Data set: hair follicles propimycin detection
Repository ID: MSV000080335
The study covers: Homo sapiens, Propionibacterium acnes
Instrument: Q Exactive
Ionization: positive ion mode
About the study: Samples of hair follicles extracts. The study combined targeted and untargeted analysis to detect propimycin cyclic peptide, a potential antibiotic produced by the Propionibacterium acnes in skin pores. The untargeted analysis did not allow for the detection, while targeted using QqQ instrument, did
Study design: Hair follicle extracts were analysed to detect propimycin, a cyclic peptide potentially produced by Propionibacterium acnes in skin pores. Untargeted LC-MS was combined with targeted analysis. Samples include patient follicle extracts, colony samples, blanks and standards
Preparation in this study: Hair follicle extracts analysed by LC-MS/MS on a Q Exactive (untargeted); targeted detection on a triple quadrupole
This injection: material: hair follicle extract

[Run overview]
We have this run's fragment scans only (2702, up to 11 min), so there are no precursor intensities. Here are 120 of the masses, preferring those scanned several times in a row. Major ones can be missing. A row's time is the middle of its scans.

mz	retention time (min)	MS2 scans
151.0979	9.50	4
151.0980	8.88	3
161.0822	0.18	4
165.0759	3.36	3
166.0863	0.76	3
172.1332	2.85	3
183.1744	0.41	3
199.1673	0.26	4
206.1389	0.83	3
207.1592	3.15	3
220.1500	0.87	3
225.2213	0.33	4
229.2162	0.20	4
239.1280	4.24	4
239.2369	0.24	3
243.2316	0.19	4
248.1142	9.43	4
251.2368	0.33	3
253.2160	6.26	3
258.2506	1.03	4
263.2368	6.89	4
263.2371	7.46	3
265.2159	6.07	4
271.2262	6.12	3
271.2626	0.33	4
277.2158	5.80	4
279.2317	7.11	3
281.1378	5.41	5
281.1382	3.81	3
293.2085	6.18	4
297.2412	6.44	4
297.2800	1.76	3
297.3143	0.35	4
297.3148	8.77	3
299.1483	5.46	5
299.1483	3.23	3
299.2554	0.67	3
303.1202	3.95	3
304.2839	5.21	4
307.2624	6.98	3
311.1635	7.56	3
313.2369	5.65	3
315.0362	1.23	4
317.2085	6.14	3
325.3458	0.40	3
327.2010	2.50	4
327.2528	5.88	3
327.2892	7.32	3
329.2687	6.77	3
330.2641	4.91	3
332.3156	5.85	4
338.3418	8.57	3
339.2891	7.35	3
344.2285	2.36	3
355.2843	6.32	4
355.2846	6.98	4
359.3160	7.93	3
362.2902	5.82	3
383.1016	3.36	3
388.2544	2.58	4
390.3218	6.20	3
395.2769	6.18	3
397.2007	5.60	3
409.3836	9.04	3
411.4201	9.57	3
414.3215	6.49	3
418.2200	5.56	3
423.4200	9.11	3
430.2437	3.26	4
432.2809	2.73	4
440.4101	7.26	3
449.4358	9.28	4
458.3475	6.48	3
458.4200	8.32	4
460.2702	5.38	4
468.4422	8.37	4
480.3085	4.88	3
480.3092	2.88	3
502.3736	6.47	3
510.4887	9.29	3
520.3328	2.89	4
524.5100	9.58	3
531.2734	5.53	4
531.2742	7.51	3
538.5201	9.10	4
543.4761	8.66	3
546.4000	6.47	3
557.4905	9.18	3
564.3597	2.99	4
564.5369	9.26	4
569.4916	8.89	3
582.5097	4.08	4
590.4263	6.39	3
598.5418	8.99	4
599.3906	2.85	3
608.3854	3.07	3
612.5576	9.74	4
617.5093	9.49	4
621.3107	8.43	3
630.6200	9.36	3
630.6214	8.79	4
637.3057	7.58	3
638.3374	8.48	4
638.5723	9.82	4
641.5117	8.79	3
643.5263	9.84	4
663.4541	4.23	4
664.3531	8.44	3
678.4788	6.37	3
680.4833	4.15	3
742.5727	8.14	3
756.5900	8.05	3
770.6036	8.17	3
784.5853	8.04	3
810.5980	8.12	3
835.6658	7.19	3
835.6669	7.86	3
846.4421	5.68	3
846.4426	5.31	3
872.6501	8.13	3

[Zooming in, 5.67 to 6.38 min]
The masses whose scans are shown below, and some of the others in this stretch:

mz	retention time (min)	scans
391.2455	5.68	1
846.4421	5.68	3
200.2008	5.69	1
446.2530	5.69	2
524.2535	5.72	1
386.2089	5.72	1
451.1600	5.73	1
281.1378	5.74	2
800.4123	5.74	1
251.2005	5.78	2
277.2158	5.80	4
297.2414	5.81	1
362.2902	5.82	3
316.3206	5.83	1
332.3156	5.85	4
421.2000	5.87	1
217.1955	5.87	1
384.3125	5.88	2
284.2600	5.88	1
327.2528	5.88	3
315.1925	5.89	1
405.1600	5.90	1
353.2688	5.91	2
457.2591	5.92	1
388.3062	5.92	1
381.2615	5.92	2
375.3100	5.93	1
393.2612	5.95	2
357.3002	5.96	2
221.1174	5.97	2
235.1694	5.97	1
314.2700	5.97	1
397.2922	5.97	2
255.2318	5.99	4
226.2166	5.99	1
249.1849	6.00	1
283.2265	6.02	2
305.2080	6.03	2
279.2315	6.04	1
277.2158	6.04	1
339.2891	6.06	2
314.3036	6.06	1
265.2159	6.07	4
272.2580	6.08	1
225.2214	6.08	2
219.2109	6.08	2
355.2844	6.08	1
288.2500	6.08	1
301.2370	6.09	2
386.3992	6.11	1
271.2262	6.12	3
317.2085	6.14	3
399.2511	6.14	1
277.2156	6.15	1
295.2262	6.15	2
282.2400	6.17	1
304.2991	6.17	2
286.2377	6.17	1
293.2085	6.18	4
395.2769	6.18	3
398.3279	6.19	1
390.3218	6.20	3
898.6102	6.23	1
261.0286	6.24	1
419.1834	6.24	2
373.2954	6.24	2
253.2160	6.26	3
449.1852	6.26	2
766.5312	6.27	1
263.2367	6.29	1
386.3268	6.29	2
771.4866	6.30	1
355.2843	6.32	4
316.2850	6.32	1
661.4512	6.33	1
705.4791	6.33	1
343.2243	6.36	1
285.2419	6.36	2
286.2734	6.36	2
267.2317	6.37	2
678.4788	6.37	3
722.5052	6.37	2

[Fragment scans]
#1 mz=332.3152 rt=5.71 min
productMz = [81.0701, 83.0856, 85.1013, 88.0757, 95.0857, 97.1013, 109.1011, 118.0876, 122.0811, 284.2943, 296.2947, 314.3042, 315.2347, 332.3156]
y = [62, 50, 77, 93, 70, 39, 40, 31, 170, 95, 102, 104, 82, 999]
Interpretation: Best ion formula, uncertain: C19H42NO3+. Estimated probability 0.60.
Assigned peaks:
m/z 332.3156 precursor
m/z 314.3042 C19H40NO2+
m/z 296.2947 C19H38NO+
m/z 284.2943 C18H38NO+
m/z 122.0811 C4H12NO3+
m/z 109.1011 C8H13+
m/z 97.1013 C7H13+
m/z 95.0857 C7H11+
m/z 88.0757 C4H10NO+
m/z 85.1013 C6H13+
m/z 83.0856 C6H11+
m/z 81.0701 C6H9+

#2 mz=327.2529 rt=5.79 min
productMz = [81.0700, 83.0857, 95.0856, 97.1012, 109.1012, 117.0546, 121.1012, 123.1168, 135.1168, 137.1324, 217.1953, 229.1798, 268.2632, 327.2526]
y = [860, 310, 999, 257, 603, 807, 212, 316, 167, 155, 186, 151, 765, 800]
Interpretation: Ion formula C19H35O4+; adduct and structure open. Estimated probability 0.98.
Assigned peaks:
m/z 327.2526 precursor
m/z 229.1798 C13H25O3+
m/z 217.1953 C16H25+
m/z 137.1324 C10H17+
m/z 117.0546 C5H9O3+
m/z 109.1012 C8H13+
m/z 97.1012 C7H13+
m/z 95.0856 C7H11+
m/z 83.0857 C6H11+
m/z 81.0700 C6H9+

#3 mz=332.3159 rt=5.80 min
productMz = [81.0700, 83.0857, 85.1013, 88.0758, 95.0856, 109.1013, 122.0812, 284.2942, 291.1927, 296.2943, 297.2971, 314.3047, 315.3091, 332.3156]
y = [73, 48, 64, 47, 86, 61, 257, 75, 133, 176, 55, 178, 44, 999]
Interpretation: Best ion formula, uncertain: C19H42NO3+. Estimated probability 0.60.
Assigned peaks:
m/z 332.3156 precursor
m/z 314.3047 C19H40NO2+
m/z 296.2943 C19H38NO+
m/z 284.2942 C18H38NO+
m/z 122.0812 C4H12NO3+
m/z 109.1013 C8H13+
m/z 95.0856 C7H11+
m/z 88.0758 C4H10NO+
m/z 85.1013 C6H13+
m/z 83.0857 C6H11+
m/z 81.0700 C6H9+

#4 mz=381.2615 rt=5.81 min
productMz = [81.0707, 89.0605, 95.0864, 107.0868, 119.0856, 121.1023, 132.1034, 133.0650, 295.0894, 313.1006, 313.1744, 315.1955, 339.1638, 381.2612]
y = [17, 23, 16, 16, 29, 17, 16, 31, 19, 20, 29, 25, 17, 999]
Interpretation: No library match. No formula scored well. Small ions: 119.0856 C9H11+, 95.0864 C7H11+, 89.0605 C4H9O2+, 81.0707 C6H9+. Often a marker: 89.0605 (polyethylene glycol unit); isomers are possible.

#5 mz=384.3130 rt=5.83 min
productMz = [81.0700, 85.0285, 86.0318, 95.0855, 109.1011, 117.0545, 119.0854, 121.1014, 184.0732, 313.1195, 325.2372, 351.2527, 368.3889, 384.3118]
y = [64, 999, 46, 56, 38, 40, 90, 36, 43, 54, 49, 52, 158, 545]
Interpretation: Ion formula C22H42NO4+; adduct and structure open. Estimated probability 1.00. Class: Fatty Acyls.
Assigned peaks:
m/z 384.3118 precursor
m/z 325.2372 C19H33O4+
m/z 119.0854 C9H11+
m/z 117.0545 C5H9O3+
m/z 95.0855 C7H11+
m/z 85.0285 C4H5O2+
m/z 81.0700 C6H9+

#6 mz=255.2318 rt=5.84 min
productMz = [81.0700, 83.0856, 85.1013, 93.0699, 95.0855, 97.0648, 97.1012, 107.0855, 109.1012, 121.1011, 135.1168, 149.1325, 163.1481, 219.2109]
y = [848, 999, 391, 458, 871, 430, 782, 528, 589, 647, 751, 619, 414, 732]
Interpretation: Ion formula C16H31O2+; adduct and structure open. Estimated probability 1.00. Class: Fatty Acyls.
Assigned peaks:
m/z 219.2109 C16H27+
m/z 109.1012 C8H13+
m/z 107.0855 C8H11+
m/z 97.1012 C7H13+
m/z 97.0648 C6H9O+
m/z 95.0855 C7H11+
m/z 93.0699 C7H9+
m/z 85.1013 C6H13+
m/z 83.0856 C6H11+
m/z 81.0700 C6H9+

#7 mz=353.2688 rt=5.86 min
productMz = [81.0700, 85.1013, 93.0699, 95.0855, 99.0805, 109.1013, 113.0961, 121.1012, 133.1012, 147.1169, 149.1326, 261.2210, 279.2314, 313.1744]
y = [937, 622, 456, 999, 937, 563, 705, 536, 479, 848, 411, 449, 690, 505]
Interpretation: [M+H]+ of C21H36O4. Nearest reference: MG 18:3; the fit is partial. Class: monoacylglycerol.
Assigned peaks:
m/z 261.2210 C18H29O+
m/z 147.1169 C11H15+
m/z 133.1012 C10H13+
m/z 109.1013 C8H13+
m/z 99.0805 C6H11O+
m/z 95.0855 C7H11+
m/z 93.0699 C7H9+
m/z 81.0700 C6H9+

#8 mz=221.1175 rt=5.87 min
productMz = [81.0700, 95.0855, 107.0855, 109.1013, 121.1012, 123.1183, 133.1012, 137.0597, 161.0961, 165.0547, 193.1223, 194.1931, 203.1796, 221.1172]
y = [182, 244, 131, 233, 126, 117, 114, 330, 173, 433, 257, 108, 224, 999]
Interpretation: Likely formula C13H16O3 ([M+H]+, ion C13H17O3+). Estimated probability 0.82.
Assigned peaks:
m/z 221.1172 precursor
m/z 193.1223 C12H17O2+
m/z 165.0547 C9H9O3+
m/z 161.0961 C11H13O+
m/z 137.0597 C8H9O2+
m/z 133.1012 C10H13+
m/z 109.1013 C8H13+
m/z 107.0855 C8H11+
m/z 95.0855 C7H11+
m/z 81.0700 C6H9+
Structure candidates for C13H16O3 [M+H]+, most likely first:
8-methoxy-2,2-dimethyl-3,4-dihydrochromene-6-carbaldehyde, COc1cc(C=O)cc2c1OC(C)(C)CC2 0.07
CC(C)=CCOC(=O)Cc1ccc(O)cc1 0.06
none of these 0.87

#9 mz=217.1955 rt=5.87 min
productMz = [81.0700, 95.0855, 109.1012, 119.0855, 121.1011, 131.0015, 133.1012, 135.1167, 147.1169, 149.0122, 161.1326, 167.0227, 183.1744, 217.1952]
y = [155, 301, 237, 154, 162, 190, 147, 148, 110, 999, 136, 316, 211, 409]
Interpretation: Best ion formula, uncertain: C16H25+.

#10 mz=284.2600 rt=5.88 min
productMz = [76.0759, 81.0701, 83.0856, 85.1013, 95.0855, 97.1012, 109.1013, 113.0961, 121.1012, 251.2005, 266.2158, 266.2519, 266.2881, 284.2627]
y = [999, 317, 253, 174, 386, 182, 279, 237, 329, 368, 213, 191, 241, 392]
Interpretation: Best ion formula, uncertain: C17H34NO2+. The call may need more than this one scan. Estimated probability 0.54.
Assigned peaks:
m/z 113.0961 C7H13O+
m/z 109.1013 C8H13+
m/z 97.1012 C7H13+
m/z 95.0855 C7H11+
m/z 85.1013 C6H13+
m/z 83.0856 C6H11+
m/z 81.0701 C6H9+
m/z 76.0759 C3H10NO+

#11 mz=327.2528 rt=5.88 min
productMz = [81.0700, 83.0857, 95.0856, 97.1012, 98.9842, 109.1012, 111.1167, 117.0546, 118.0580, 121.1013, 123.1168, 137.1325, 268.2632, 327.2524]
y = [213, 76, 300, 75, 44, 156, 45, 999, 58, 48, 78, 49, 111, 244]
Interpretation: Ion formula C19H35O4+; adduct and structure open. Estimated probability 0.98.
Assigned peaks:
m/z 327.2524 precursor
m/z 137.1325 C10H17+
m/z 117.0546 C5H9O3+
m/z 111.1167 C8H15+
m/z 109.1012 C8H13+
m/z 97.1012 C7H13+
m/z 95.0856 C7H11+
m/z 83.0857 C6H11+
m/z 81.0700 C6H9+

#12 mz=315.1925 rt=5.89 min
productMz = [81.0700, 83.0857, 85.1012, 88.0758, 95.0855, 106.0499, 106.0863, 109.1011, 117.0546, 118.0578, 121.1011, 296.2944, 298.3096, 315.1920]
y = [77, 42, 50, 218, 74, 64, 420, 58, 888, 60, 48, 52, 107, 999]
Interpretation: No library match. No formula scored well. Small ions: 117.0546 C5H9O3+, 109.1011 C8H13+, 106.0863 C4H12NO2+, 106.0499 C3H8NO3+, 95.0855 C7H11+, 88.0758 C4H10NO+, 85.1012 C6H13+, 81.0700 C6H9+.

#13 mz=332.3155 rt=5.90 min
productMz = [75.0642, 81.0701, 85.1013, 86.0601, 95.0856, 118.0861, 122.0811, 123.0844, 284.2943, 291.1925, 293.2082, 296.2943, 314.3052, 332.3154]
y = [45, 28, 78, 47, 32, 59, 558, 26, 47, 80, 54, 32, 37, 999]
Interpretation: Likely formula C19H41NO3 ([M+H]+, ion C19H42NO3+). Estimated probability 0.74.
Assigned peaks:
m/z 332.3154 precursor
m/z 314.3052 C19H40NO2+
m/z 296.2943 C19H38NO+
m/z 284.2943 C18H38NO+
m/z 122.0811 C4H12NO3+
m/z 118.0861 C5H12NO2+
m/z 95.0856 C7H11+
m/z 86.0601 C4H8NO+
m/z 85.1013 C6H13+
m/z 81.0701 C6H9+
Structure candidates for C19H41NO3 [M+H]+, most likely first:
CCCCCCCCCCCCCCC[N+]([O-])(CCO)CCO (in silico) 0.19
none of these 0.81

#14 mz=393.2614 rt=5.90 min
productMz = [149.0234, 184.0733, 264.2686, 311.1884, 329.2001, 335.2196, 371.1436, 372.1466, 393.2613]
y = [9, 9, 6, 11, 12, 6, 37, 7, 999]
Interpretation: Ion formula C21H38NaO5+; adduct and structure open. This ion alone may not settle the call.

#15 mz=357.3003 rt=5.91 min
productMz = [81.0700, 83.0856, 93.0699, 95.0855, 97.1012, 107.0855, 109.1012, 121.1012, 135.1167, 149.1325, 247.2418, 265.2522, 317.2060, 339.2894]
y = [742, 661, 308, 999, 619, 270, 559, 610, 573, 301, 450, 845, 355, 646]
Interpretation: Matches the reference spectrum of MG 18:1: C21H40O4, ion [M+H]+. Belongs to monoacylglycerol.
Assigned peaks:
m/z 339.2894 C21H39O3+
m/z 265.2522 C18H33O+
m/z 247.2418 C18H31+
m/z 109.1012 C8H13+
m/z 107.0855 C8H11+
m/z 97.1012 C7H13+
m/z 95.0855 C7H11+
m/z 93.0699 C7H9+
m/z 83.0856 C6H11+
m/z 81.0700 C6H9+

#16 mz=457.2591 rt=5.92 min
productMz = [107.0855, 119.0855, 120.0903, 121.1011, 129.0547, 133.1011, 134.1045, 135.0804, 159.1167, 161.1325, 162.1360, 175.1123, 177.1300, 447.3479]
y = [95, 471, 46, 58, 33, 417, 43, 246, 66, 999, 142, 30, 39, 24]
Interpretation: Best ion formula, uncertain: C27H37O6+. This ion alone may not settle the call. Estimated probability 0.61.
Assigned peaks:
m/z 161.1325 C12H17+
m/z 159.1167 C12H15+
m/z 135.0804 C9H11O+
m/z 133.1011 C10H13+
m/z 119.0855 C9H11+
m/z 107.0855 C8H11+

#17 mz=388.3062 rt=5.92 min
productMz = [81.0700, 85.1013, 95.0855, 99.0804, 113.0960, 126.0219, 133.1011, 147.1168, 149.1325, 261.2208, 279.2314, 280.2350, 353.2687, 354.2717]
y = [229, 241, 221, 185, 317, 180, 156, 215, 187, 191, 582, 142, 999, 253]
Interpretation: Likely the lipid MG 18:2;O (C21H38O5, [M+NH4]+). Estimated probability 0.77.
Assigned peaks:
m/z 353.2687 C21H37O4+
m/z 279.2314 C18H31O2+
m/z 261.2208 C18H29O+
m/z 147.1168 C11H15+
m/z 133.1011 C10H13+
m/z 113.0960 C7H13O+
m/z 99.0804 C6H11O+
m/z 95.0855 C7H11+
m/z 85.1013 C6H13+
m/z 81.0700 C6H9+

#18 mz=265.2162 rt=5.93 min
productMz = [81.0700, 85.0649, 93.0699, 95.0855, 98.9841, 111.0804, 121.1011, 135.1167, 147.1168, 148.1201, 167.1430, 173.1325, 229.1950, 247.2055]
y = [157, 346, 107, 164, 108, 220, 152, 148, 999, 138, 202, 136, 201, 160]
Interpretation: Ion formula C17H29O2+; adduct and structure open. Estimated probability 0.99.
Assigned peaks:
m/z 247.2055 C17H27O+
m/z 229.1950 C17H25+
m/z 167.1430 C11H19O+
m/z 147.1168 C11H15+
m/z 111.0804 C7H11O+
m/z 95.0855 C7H11+
m/z 93.0699 C7H9+
m/z 85.0649 C5H9O+
m/z 81.0700 C6H9+

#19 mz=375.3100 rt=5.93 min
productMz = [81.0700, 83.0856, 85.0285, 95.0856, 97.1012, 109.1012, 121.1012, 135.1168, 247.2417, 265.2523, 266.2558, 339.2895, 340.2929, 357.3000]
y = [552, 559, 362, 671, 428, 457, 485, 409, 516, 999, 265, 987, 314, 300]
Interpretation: Likely the lipid MG 18:0;O (C21H42O5, [M+H]+). Estimated probability 0.84.
Assigned peaks:
m/z 357.3000 C21H41O4+
m/z 339.2895 C21H39O3+
m/z 265.2523 C18H33O+
m/z 247.2417 C18H31+
m/z 109.1012 C8H13+
m/z 97.1012 C7H13+
m/z 95.0856 C7H11+
m/z 85.0285 C4H5O2+
m/z 83.0856 C6H11+
m/z 81.0700 C6H9+

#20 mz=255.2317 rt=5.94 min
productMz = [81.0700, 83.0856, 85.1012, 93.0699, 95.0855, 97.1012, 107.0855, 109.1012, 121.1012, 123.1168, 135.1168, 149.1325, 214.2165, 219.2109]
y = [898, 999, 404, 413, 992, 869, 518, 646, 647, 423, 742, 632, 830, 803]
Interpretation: Ion formula C16H31O2+; adduct and structure open. Estimated probability 1.00. Class: Fatty Acyls.
Assigned peaks:
m/z 219.2109 C16H27+
m/z 109.1012 C8H13+
m/z 107.0855 C8H11+
m/z 97.1012 C7H13+
m/z 95.0855 C7H11+
m/z 93.0699 C7H9+
m/z 85.1012 C6H13+
m/z 83.0856 C6H11+
m/z 81.0700 C6H9+

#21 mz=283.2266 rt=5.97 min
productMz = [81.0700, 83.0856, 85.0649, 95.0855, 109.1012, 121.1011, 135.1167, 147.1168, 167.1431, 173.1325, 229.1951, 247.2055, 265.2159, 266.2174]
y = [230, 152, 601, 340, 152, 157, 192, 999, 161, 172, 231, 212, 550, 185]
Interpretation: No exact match. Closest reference: FA 18:2;O ([M+H]+ 297.2424), shifted by -14.0157 (-CH2). Likely C17H30O3, observed as [M+H]+. Reads as one CH2 fewer (demethylated form or lower homolog). Treat the relationship as a lead only.
Assigned peaks:
m/z 265.2159 C17H29O2+
m/z 247.2055 C17H27O+
m/z 229.1951 C17H25+
m/z 167.1431 C11H19O+
m/z 147.1168 C11H15+
m/z 109.1012 C8H13+
m/z 95.0855 C7H11+
m/z 85.0649 C5H9O+
m/z 83.0856 C6H11+
m/z 81.0700 C6H9+

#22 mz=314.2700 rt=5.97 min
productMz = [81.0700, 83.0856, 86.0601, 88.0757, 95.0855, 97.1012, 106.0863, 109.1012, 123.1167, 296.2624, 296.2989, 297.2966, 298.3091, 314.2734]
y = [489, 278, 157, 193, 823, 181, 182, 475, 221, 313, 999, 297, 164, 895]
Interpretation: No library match. No formula scored well. Small ions: 109.1012 C8H13+, 106.0863 C4H12NO2+, 97.1012 C7H13+, 95.0855 C7H11+, 88.0757 C4H10NO+, 86.0601 C4H8NO+, 83.0856 C6H11+, 81.0700 C6H9+.

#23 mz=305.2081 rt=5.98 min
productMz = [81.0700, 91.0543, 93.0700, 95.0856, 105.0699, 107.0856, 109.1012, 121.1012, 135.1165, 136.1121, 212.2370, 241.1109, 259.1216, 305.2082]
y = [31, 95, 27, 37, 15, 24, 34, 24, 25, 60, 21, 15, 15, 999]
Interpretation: Comes out with scan 21, and the two masses fit one molecule, C17H30O3, as [M+H]+ there and [M+Na]+ here. That would make the ion C17H30NaO3+.
Assigned peaks:
m/z 305.2082 precursor
m/z 109.1012 C8H13+
m/z 107.0856 C8H11+
m/z 105.0699 C8H9+
m/z 95.0856 C7H11+
m/z 93.0700 C7H9+
m/z 91.0543 C7H7+
m/z 81.0700 C6H9+

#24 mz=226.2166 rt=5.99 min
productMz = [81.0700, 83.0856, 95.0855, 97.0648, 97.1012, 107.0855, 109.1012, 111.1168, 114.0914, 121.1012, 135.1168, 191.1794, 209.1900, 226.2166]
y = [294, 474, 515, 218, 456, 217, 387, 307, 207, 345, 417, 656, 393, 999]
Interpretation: Tentatively the lipid FA 14:1 amide (C14H27NO, [M+H]+). Estimated probability 0.51.
Assigned peaks:
m/z 226.2166 precursor
m/z 209.1900 C14H25O+
m/z 191.1794 C14H23+
m/z 114.0914 C6H12NO+
m/z 111.1168 C8H15+
m/z 109.1012 C8H13+
m/z 107.0855 C8H11+
m/z 97.1012 C7H13+
m/z 97.0648 C6H9O+
m/z 95.0855 C7H11+
m/z 83.0856 C6H11+
m/z 81.0700 C6H9+

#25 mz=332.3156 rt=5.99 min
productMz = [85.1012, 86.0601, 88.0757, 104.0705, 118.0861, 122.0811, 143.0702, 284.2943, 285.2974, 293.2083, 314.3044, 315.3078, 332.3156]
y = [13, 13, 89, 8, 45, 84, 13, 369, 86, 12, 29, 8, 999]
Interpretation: Likely formula C19H41NO3 ([M+H]+, ion C19H42NO3+). Estimated probability 0.78.
Assigned peaks:
m/z 332.3156 precursor
m/z 314.3044 C19H40NO2+
m/z 284.2943 C18H38NO+
m/z 122.0811 C4H12NO3+
m/z 118.0861 C5H12NO2+
m/z 88.0757 C4H10NO+
Structure candidates for C19H41NO3 [M+H]+, most likely first:
CCCCCCCCCCCCCCC[N+]([O-])(CCO)CCO (in silico) 0.20
none of these 0.80

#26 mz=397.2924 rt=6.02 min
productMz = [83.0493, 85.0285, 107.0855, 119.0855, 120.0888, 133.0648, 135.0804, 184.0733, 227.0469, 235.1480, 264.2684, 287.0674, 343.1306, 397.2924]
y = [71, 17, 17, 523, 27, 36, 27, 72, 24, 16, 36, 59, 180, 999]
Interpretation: Elutes with scan 19, and the two masses fit one molecule, C21H42O5, as [M+H]+ there and [M+Na]+ here. Likely the lipid MG 18:0;O (C21H42O5, [M+Na]+). This ion alone may not settle the call. Estimated probability 0.73.
Assigned peaks:
m/z 397.2924 precursor
m/z 135.0804 C9H11O+
m/z 133.0648 C9H9O+
m/z 119.0855 C9H11+
m/z 83.0493 C5H7O+

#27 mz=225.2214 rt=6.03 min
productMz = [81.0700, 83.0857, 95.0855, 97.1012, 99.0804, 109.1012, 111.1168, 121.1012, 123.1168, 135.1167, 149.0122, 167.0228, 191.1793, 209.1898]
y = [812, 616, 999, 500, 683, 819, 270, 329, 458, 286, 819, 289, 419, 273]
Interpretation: Ion formula C15H29O+; adduct and structure open. Estimated probability 0.96.
Assigned peaks:
m/z 209.1898 C14H25O+
m/z 191.1793 C14H23+
m/z 111.1168 C8H15+
m/z 109.1012 C8H13+
m/z 99.0804 C6H11O+
m/z 97.1012 C7H13+
m/z 95.0855 C7H11+
m/z 83.0857 C6H11+
m/z 81.0700 C6H9+

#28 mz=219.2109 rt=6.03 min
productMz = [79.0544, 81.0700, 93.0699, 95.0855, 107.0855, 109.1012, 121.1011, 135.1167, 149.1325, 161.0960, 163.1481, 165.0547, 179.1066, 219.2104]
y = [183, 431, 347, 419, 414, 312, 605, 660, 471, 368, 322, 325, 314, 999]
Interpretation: Ion formula C16H27+; adduct and structure open. Estimated probability 0.99.
Assigned peaks:
m/z 219.2104 precursor
m/z 163.1481 C12H19+
m/z 109.1012 C8H13+
m/z 107.0855 C8H11+
m/z 95.0855 C7H11+
m/z 93.0699 C7H9+
m/z 81.0700 C6H9+
m/z 79.0544 C6H7+

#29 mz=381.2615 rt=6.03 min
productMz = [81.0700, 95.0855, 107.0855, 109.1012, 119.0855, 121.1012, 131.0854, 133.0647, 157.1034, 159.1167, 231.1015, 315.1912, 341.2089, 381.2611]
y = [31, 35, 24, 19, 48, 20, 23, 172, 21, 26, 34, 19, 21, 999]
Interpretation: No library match. No formula scored well. Small ions: 159.1167 C12H15+, 131.0854 C10H11+, 119.0855 C9H11+, 109.1012 C8H13+, 107.0855 C8H11+, 95.0855 C7H11+, 81.0700 C6H9+.

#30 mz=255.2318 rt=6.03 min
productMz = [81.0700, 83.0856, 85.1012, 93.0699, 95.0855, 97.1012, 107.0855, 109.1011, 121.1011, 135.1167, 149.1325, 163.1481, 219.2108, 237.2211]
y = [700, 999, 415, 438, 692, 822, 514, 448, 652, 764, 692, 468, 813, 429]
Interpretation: Ion formula C16H31O2+; adduct and structure open. Estimated probability 1.00. Class: Fatty Acyls.
Assigned peaks:
m/z 237.2211 C16H29O+
m/z 219.2108 C16H27+
m/z 109.1011 C8H13+
m/z 107.0855 C8H11+
m/z 97.1012 C7H13+
m/z 95.0855 C7H11+
m/z 93.0699 C7H9+
m/z 85.1012 C6H13+
m/z 83.0856 C6H11+
m/z 81.0700 C6H9+

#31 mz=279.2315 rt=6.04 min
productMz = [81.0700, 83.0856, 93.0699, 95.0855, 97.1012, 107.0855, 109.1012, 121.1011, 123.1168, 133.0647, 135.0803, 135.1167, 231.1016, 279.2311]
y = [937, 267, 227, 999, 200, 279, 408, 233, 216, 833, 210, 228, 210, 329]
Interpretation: Likely the lipid FA 18:3 (C18H30O2, [M+H]+). Estimated probability 0.80.
Assigned peaks:
m/z 279.2311 precursor
m/z 135.0803 C9H11O+
m/z 133.0647 C9H9O+
m/z 109.1012 C8H13+
m/z 107.0855 C8H11+
m/z 97.1012 C7H13+
m/z 95.0855 C7H11+
m/z 93.0699 C7H9+
m/z 83.0856 C6H11+
m/z 81.0700 C6H9+

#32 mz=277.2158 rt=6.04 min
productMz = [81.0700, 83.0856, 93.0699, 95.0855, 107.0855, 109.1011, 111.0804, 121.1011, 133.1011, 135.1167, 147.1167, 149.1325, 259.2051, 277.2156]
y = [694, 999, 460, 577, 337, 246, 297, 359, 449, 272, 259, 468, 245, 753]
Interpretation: Ion formula C18H29O2+; adduct and structure open. Estimated probability 1.00.
Assigned peaks:
m/z 277.2156 precursor
m/z 259.2051 C18H27O+
m/z 147.1167 C11H15+
m/z 133.1011 C10H13+
m/z 111.0804 C7H11O+
m/z 109.1011 C8H13+
m/z 107.0855 C8H11+
m/z 95.0855 C7H11+
m/z 93.0699 C7H9+
m/z 83.0856 C6H11+
m/z 81.0700 C6H9+

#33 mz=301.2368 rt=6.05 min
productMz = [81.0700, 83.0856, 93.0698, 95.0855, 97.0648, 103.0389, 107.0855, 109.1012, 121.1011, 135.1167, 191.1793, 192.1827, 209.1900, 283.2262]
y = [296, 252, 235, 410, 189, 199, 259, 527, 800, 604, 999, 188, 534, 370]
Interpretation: Tentatively the lipid MG 14:1 (C17H32O4, [M+H]+). Estimated probability 0.57.
Assigned peaks:
m/z 283.2262 C17H31O3+
m/z 209.1900 C14H25O+
m/z 191.1793 C14H23+
m/z 109.1012 C8H13+
m/z 107.0855 C8H11+
m/z 103.0389 C4H7O3+
m/z 97.0648 C6H9O+
m/z 95.0855 C7H11+
m/z 93.0698 C7H9+
m/z 83.0856 C6H11+
m/z 81.0700 C6H9+

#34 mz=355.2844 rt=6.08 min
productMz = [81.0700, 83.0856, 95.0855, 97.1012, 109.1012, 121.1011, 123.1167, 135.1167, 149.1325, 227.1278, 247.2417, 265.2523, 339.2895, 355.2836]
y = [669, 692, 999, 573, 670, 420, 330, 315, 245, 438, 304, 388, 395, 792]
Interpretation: Ion formula C21H39O4+; adduct and structure open. Estimated probability 0.96.
Assigned peaks:
m/z 355.2836 precursor
m/z 265.2523 C18H33O+
m/z 247.2417 C18H31+
m/z 227.1278 C12H19O4+
m/z 109.1012 C8H13+
m/z 97.1012 C7H13+
m/z 95.0855 C7H11+
m/z 83.0856 C6H11+
m/z 81.0700 C6H9+

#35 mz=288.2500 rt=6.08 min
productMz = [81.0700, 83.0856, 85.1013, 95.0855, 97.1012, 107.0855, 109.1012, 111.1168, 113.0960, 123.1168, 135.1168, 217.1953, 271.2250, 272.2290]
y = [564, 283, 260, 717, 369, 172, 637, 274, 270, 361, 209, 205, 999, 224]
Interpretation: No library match. No formula scored well. Small ions: 85.1013 C6H13+, 83.0856 C6H11+, 81.0700 C6H9+.

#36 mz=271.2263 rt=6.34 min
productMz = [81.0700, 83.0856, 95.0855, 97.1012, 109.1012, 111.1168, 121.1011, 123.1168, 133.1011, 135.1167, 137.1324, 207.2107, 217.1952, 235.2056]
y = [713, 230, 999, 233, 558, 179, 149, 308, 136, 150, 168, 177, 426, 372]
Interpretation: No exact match. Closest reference: 8-hydroxy-8-(3-octyloxiran-2-yl)octanoic acid, CCCCCCCCC1OC1C(O)CCCCCCC(=O)O ([M+H]+ 315.2530), shifted by -44.0262 (-C2H4O). Ion C16H31O3+, neutral C16H30O3. The formula is firmer than the structure.
Assigned peaks:
m/z 235.2056 C16H27O+
m/z 217.1952 C16H25+
m/z 207.2107 C15H27+
m/z 137.1324 C10H17+
m/z 111.1168 C8H15+
m/z 109.1012 C8H13+
m/z 97.1012 C7H13+
m/z 95.0855 C7H11+
m/z 83.0856 C6H11+
m/z 81.0700 C6H9+

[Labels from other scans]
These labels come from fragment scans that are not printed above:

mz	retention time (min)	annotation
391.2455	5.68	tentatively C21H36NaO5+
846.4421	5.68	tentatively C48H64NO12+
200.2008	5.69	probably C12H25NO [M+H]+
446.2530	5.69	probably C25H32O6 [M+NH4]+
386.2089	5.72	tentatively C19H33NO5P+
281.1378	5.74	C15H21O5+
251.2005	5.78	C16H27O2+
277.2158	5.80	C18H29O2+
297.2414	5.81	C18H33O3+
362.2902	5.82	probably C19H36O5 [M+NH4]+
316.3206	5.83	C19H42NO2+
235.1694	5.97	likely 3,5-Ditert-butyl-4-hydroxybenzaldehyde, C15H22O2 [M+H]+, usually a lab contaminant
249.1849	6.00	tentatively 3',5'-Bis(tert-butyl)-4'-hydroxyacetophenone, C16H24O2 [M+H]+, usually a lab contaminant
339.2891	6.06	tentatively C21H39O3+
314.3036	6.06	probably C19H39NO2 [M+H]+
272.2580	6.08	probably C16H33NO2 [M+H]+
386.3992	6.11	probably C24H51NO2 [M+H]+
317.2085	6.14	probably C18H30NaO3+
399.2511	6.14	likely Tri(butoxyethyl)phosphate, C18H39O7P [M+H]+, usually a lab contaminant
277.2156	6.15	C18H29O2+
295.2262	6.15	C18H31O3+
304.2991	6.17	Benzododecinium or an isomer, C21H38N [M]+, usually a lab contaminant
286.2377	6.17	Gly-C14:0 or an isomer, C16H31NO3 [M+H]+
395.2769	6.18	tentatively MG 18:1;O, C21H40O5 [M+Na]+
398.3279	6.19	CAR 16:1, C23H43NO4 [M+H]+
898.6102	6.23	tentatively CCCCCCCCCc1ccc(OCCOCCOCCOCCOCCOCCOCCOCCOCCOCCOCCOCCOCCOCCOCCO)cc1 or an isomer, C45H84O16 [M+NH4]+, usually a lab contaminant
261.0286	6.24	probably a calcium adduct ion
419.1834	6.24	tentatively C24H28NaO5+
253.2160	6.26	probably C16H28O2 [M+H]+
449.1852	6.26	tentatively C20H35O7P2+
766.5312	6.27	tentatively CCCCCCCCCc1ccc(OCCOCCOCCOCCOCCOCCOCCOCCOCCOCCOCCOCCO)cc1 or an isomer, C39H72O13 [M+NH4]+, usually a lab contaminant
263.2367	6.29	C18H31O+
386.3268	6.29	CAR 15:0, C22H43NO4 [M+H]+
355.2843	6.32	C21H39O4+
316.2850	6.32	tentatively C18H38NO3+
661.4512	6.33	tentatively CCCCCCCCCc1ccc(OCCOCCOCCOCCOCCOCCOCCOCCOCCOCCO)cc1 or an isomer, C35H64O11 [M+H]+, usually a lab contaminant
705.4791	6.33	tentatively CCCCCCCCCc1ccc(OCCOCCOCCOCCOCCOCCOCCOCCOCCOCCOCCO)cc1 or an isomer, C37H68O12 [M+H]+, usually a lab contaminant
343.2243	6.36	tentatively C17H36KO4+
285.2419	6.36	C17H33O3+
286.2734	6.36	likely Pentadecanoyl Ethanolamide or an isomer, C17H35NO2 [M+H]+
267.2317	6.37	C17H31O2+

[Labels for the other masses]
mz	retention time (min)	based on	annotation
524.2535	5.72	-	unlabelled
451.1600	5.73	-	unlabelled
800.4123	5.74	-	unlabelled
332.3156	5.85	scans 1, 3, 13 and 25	probably C19H41NO3 [M+H]+
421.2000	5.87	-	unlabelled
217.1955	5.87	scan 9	tentatively C16H25+
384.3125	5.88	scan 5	C22H42NO4+
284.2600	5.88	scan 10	tentatively C17H34NO2+
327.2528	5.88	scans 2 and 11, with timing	probably [M+H-H2O]+ of the molecule that gives 362.2902 (C19H36O5)
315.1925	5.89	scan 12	unlabelled
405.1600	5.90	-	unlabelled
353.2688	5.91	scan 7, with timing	tentatively MG 18:3 or an isomer, C21H36O4 [M+H]+, though it may just be [M+H-H2O]+ of the molecule that gives 388.3062 (likely MG 18:2;O)
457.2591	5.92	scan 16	tentatively C27H37O6+
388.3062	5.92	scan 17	likely MG 18:2;O, C21H38O5 [M+NH4]+
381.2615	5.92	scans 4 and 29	unlabelled
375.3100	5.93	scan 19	likely MG 18:0;O, C21H42O5 [M+H]+
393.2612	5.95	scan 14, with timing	probably [M+Na]+ of the molecule that gives 388.3062 (likely MG 18:2;O)
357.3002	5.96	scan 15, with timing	putatively MG 18:1, C21H40O4 [M+H]+, though it may just be [M+H-H2O]+ of the molecule that gives 375.3100 (likely MG 18:0;O)
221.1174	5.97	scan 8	probably C13H16O3 [M+H]+
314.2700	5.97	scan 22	unlabelled
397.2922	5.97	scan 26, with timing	probably [M+Na]+ of the molecule that gives 375.3100 (likely MG 18:0;O)
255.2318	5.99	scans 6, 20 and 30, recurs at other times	C16H31O2+ (perhaps background, or a peak's tail)
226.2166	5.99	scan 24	tentatively FA 14:1 amide, C14H27NO [M+H]+
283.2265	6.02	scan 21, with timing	probably [M+H-H2O]+ of the molecule that gives 301.2370 (tentatively MG 14:1)
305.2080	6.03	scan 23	tentatively C17H30NaO3+
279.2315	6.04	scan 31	likely FA 18:3, C18H30O2 [M+H]+
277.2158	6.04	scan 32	C18H29O2+
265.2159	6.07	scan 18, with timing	probably [M+H-2H2O]+ of the molecule that gives 301.2370 (tentatively MG 14:1)
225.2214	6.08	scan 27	C15H29O+
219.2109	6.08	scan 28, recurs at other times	C16H27+ (perhaps background, or a peak's tail)
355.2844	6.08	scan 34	C21H39O4+
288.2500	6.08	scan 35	unlabelled
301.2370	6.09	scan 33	tentatively MG 14:1, C17H32O4 [M+H]+
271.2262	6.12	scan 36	probably C16H30O3 [M+H]+
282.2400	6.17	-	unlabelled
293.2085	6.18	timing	probably [M+Na]+ of the molecule that gives 271.2262 (C16H30O3)
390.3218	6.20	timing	probably [M+NH4]+ of the molecule that gives 395.2769 (tentatively MG 18:1;O)
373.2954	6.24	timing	probably [M+H]+ of the molecule that gives 395.2769 (tentatively MG 18:1;O)
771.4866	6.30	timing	probably [M+Na]+ of the molecule that gives 766.5312 (C39H72O13), usually a lab contaminant
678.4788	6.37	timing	probably [M+NH4]+ of the molecule that gives 661.4512 (C35H64O11), usually a lab contaminant
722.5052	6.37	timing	probably [M+NH4]+ of the molecule that gives 705.4791 (C37H68O12), usually a lab contaminant

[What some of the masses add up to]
- At 5.82 min, 2 masses probably come from one molecule, C19H36O5: 362.2902 [M+NH4]+ and 327.2528 [M+H-H2O]+.
- At 5.92 min, 2 masses probably come from one molecule, likely MG 18:2;O (C21H38O5): 388.3062 [M+NH4]+ and 393.2612 [M+Na]+.
- At 5.93 min, 2 masses probably come from one molecule, likely MG 18:0;O (C21H42O5): 375.3100 [M+H]+ and 397.2922 [M+Na]+.
- At 6.09 min, 3 masses probably come from one molecule, tentatively MG 14:1 (C17H32O4): 301.2370 [M+H]+, 283.2265 [M+H-H2O]+ and 265.2159 [M+H-2H2O]+.
- At 6.12 min, 2 masses probably come from one molecule, C16H30O3: 271.2262 [M+H]+ and 293.2085 [M+Na]+.
- At 6.18 min, 3 masses probably come from one molecule, tentatively MG 18:1;O (C21H40O5): 395.2769 [M+Na]+, 373.2954 [M+H]+ and 390.3218 [M+NH4]+.
- At 6.27 min, 2 masses probably come from one molecule, tentatively CCCCCCCCCc1ccc(OCCOCCOCCOCCOCCOCCOCCOCCOCCOCCOCCOCCO)cc1 or an isomer (C39H72O13), usually a lab contaminant: 766.5312 [M+NH4]+ and 771.4866 [M+Na]+.
- At 6.33 min, 2 masses probably come from one molecule, tentatively CCCCCCCCCc1ccc(OCCOCCOCCOCCOCCOCCOCCOCCOCCOCCO)cc1 or an isomer (C35H64O11), usually a lab contaminant: 661.4512 [M+H]+ and 678.4788 [M+NH4]+.
- At 6.33 min, 2 masses probably come from one molecule, tentatively CCCCCCCCCc1ccc(OCCOCCOCCOCCOCCOCCOCCOCCOCCOCCOCCO)cc1 or an isomer (C37H68O12), usually a lab contaminant: 705.4791 [M+H]+ and 722.5052 [M+NH4]+.